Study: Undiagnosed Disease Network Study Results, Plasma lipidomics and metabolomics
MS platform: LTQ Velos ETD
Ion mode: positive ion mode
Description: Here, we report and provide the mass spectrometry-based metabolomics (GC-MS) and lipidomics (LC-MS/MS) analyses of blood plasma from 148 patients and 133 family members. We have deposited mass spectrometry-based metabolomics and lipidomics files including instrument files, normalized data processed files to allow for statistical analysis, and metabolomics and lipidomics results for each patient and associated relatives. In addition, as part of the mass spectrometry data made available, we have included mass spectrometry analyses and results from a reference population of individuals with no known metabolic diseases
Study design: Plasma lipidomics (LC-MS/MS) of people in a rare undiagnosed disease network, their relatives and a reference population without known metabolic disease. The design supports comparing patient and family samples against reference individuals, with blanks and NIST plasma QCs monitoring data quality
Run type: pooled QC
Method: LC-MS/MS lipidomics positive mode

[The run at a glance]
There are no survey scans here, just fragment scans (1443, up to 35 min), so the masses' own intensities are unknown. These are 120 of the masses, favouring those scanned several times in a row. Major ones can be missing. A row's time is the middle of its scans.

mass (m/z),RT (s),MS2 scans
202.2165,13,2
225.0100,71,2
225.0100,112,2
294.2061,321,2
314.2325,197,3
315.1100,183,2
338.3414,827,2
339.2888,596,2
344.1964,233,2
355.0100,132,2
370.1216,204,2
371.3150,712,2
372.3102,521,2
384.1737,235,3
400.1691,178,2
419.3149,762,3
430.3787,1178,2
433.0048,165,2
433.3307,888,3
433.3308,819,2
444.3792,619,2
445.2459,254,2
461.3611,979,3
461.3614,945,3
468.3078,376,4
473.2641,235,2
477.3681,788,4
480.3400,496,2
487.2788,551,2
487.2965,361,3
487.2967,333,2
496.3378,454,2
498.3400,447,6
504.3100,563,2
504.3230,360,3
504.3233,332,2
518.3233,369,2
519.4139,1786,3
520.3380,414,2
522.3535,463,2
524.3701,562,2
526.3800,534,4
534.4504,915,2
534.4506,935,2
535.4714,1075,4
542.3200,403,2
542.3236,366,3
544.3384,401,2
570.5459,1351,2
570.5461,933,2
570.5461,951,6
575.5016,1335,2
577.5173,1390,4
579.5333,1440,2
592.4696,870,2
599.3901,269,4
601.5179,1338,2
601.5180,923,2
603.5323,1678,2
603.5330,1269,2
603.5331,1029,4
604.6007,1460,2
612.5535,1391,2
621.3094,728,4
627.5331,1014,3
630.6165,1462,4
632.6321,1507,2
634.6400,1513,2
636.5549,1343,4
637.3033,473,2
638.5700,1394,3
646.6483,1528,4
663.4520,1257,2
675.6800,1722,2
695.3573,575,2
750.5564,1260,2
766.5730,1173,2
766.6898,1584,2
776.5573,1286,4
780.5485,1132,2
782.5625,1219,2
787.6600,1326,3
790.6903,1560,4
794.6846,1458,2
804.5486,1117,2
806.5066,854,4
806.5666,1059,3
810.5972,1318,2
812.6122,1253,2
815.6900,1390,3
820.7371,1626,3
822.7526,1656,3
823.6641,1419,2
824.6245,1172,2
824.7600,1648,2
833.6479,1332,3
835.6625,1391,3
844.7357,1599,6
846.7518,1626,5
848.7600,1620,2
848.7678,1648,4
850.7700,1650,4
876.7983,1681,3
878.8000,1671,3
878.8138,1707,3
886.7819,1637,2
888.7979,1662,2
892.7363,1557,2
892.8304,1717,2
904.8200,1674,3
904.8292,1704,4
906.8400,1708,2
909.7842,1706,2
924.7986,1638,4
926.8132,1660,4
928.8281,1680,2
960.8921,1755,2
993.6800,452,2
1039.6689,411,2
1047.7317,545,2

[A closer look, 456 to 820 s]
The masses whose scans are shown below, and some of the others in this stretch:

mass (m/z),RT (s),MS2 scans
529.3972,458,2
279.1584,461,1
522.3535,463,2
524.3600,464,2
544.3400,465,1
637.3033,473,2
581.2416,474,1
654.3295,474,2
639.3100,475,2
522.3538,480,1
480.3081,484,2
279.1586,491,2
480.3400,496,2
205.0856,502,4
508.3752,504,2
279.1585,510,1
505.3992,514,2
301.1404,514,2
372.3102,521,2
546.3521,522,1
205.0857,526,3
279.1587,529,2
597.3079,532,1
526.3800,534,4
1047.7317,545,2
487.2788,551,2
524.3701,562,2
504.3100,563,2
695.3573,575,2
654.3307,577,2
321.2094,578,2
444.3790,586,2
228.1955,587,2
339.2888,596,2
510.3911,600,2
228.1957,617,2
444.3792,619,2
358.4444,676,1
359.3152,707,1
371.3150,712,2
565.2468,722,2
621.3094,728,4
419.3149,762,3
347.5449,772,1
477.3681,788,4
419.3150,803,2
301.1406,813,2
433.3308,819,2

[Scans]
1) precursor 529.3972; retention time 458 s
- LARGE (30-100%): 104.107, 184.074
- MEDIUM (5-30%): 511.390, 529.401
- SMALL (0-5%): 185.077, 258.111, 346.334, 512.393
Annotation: Mass differences fit H2O to 511.390. Candidate ion formulas, none certain: C25H58N2O7P+ 0.57; C30H54N2NaO4+ 0.14. If C25H58N2O7P+: assigned product ions: 511.390 C25H56N2O6P+, 184.074 C5H15NO4P+, 104.107 C5H14NO+. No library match.

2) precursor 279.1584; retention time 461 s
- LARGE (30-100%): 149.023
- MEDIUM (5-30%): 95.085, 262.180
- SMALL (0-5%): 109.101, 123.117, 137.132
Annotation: Tentatively Dibutyl phthalate, CCCCOC(=O)c1ccccc1C(=O)OCCCC or a related isomer (C16H22O4, [M+H]+). Class: Benzene and substituted derivatives.
Peaks: m/z 149.023 C8H5O3+; m/z 109.101 C8H13+; m/z 95.085 C7H11+

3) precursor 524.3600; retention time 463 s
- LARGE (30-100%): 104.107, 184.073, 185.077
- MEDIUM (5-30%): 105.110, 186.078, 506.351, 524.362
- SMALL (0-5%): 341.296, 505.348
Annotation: Tentative composition C26H53NO7P+. What was isolated is the M+2 isotope of that ion.

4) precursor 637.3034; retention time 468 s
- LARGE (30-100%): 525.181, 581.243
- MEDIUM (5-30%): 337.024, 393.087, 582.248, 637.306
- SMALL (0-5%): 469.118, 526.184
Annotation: Tentative composition C33H51O8P2+. Another ion of the same compound would help confirm this.
Peaks: m/z 637.306 precursor; m/z 581.243 C29H43O8P2+ (C4H8 lost); m/z 525.181 C25H35O8P2+; m/z 469.118 C21H27O8P2+; m/z 393.087 C15H23O8P2+; m/z 337.024 C11H15O8P2+

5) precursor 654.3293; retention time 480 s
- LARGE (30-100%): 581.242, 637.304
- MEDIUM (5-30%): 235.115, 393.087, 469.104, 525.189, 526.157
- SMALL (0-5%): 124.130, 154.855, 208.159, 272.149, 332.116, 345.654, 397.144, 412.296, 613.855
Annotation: Tentative composition C33H54NO8P2+.
Peaks: m/z 637.304 C33H51O8P2+ (NH3 lost); m/z 581.242 C29H43O8P2+ (C4H11N lost); m/z 393.087 C15H23O8P2+; m/z 332.116 C14H24NO4P2+; m/z 272.149 C13H22NO5+
Possible structures for C33H50O8P2 [M+NH4]+ (probability): CC(C)(C)c1ccc(OP2(=O)OCC3(CO2)COP(=O)(Oc2ccc(C(C)(C)C)cc2C(C)(C)C)OC3)c(C(C)(C)C)c1 33%; none of these 67%

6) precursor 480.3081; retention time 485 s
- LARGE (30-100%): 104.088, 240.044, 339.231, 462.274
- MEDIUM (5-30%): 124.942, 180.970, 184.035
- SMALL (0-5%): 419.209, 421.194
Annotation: Tentative composition C23H47NO7P+. A better scan would help confirm this.

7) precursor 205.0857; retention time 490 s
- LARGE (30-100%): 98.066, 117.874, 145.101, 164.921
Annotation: Tentative composition C12H13O3+. A better scan would help confirm this.

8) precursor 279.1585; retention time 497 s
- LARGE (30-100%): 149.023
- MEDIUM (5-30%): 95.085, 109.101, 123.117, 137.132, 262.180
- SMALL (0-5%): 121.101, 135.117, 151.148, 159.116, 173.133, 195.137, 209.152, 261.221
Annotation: Ion C16H23O4+, likely [M+H]+ of C16H22O4; structure open. Class: Benzene and substituted derivatives.
Peaks: m/z 149.023 C8H5O3+; m/z 137.132 C10H17+; m/z 123.117 C9H15+; m/z 109.101 C8H13+; m/z 95.085 C7H11+

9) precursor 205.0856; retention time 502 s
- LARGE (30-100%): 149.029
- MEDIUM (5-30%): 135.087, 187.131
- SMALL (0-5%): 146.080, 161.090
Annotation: Tentative composition C12H13O3+. Some main peaks are unassigned, so the spectrum may be mixed.

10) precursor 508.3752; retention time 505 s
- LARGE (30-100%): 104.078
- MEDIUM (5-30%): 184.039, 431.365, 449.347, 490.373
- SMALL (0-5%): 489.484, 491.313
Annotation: Tentative composition C26H55NO6P+. Some main peaks are unassigned, so the spectrum may be mixed.

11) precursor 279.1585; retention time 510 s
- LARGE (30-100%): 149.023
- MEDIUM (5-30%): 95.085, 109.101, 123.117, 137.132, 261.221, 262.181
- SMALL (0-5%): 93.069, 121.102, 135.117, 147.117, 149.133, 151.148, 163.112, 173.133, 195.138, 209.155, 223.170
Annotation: Ion C16H23O4+, likely [M+H]+ of C16H22O4; structure open. Class: Benzene and substituted derivatives.
Peaks: m/z 209.155 C13H21O2+ (C3H2O2 lost); m/z 149.023 C8H5O3+; m/z 137.132 C10H17+; m/z 123.117 C9H15+; m/z 109.101 C8H13+; m/z 95.085 C7H11+

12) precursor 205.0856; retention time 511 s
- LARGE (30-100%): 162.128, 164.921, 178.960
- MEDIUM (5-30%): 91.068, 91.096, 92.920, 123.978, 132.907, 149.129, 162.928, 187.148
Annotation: Reads as inorganic or metal-containing ion.

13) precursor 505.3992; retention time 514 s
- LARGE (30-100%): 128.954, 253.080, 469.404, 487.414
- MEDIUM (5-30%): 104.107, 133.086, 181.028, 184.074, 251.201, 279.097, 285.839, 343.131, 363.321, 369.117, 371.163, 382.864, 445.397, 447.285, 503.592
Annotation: Low-mass fragments fit 133.086 C6H13O3+, 104.107 C5H14NO+. Possible markers: 133.086 (polyethylene glycol unit), 104.107 (choline). Formula: undetermined. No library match.

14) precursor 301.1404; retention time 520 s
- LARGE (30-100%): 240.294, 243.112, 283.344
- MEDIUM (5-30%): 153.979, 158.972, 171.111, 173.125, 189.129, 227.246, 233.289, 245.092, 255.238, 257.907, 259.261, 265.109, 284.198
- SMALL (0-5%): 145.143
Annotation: Tentative composition C16H22NaO4+. A better scan would help confirm this. Some main peaks are unassigned, so the spectrum may be mixed.

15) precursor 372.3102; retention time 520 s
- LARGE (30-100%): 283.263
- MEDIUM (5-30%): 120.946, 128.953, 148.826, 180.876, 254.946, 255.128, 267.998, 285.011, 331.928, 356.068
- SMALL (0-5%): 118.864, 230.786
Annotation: Tentative composition C21H42NO4+. A better scan would help confirm this.
Peaks: m/z 283.263 C18H35O2+ (C3H7NO2 lost)

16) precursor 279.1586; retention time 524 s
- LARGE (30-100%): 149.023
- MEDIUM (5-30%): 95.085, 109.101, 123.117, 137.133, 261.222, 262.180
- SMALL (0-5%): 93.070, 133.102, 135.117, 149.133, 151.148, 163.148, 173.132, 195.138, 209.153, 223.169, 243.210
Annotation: Ion C16H23O4+, likely [M+H]+ of C16H22O4; structure open.
Peaks: m/z 209.153 C13H21O2+ (C3H2O2 lost); m/z 173.132 C13H17+; m/z 151.148 C11H19+; m/z 149.023 C8H5O3+; m/z 137.133 C10H17+; m/z 135.117 C10H15+; m/z 123.117 C9H15+; m/z 109.101 C8H13+; m/z 95.085 C7H11+

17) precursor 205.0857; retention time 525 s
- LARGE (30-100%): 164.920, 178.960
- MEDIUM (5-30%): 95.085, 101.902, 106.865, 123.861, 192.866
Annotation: Reads as inorganic or metal-containing ion. A better scan would help confirm this.

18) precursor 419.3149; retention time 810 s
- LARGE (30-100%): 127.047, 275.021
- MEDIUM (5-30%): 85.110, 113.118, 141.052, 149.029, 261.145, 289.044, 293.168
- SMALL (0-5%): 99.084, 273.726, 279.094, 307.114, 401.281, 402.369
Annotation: The ion is C26H43O4+. A better scan would help confirm this. Some main peaks are unassigned, so the spectrum may be mixed.

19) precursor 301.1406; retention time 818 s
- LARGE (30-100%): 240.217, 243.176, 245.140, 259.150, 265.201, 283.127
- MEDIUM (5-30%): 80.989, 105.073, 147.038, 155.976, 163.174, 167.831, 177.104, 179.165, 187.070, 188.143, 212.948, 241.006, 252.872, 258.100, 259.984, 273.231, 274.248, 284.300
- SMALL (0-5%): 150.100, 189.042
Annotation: Tentative composition C16H22NaO4+. A better scan would help confirm this. Some main peaks are unassigned, so the spectrum may be mixed.

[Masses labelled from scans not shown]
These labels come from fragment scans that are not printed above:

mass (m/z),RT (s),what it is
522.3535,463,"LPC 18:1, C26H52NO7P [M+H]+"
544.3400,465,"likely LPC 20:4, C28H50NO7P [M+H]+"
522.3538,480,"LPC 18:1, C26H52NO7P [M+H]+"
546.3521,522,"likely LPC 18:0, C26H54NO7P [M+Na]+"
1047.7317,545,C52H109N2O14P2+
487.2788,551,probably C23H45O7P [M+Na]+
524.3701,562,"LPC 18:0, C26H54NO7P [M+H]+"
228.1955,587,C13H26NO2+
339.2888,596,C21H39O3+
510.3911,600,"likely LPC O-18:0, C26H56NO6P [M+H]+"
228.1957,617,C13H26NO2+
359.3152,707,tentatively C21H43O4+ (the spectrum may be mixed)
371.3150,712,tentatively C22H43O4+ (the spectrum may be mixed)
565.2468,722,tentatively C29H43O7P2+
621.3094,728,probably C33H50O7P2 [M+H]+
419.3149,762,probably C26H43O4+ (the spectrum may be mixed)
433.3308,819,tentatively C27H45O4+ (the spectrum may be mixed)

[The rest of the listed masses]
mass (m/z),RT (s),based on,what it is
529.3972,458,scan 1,unassigned
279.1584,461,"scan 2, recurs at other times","tentatively Dibutyl phthalate or an isomer, C16H22O4 [M+H]+, usually a lab contaminant (perhaps background, or a peak's tail)"
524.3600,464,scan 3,perhaps an isotope peak of C26H53NO7P+
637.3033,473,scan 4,tentatively C33H51O8P2+
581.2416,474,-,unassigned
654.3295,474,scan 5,tentatively C33H54NO8P2+
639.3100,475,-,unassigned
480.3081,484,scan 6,tentatively C23H47NO7P+
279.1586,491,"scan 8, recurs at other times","probably C16H22O4 [M+H]+ (perhaps background, or a peak's tail)"
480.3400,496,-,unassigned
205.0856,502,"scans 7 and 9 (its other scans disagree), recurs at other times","tentatively C12H13O3+ (perhaps background, or a peak's tail)"
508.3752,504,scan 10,tentatively C26H55NO6P+ (the spectrum may be mixed)
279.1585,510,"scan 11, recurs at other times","probably C16H22O4 [M+H]+ (perhaps background, or a peak's tail)"
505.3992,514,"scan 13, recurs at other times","unassigned (perhaps background, or a peak's tail)"
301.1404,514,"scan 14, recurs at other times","tentatively C16H22NaO4+ (the spectrum may be mixed) (perhaps background, or a peak's tail)"
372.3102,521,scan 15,tentatively C21H42NO4+
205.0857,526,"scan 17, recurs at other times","probably an inorganic or metal-containing ion (perhaps background, or a peak's tail)"
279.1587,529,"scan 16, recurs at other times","probably C16H22O4 [M+H]+ (perhaps background, or a peak's tail)"
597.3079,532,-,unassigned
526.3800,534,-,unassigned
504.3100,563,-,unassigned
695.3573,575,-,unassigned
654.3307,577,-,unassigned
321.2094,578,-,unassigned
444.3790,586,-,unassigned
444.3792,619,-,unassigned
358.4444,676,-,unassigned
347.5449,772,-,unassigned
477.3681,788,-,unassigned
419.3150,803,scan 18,probably C26H43O4+ (the spectrum may be mixed)
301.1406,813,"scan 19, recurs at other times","tentatively C16H22NaO4+ (the spectrum may be mixed) (perhaps background, or a peak's tail)"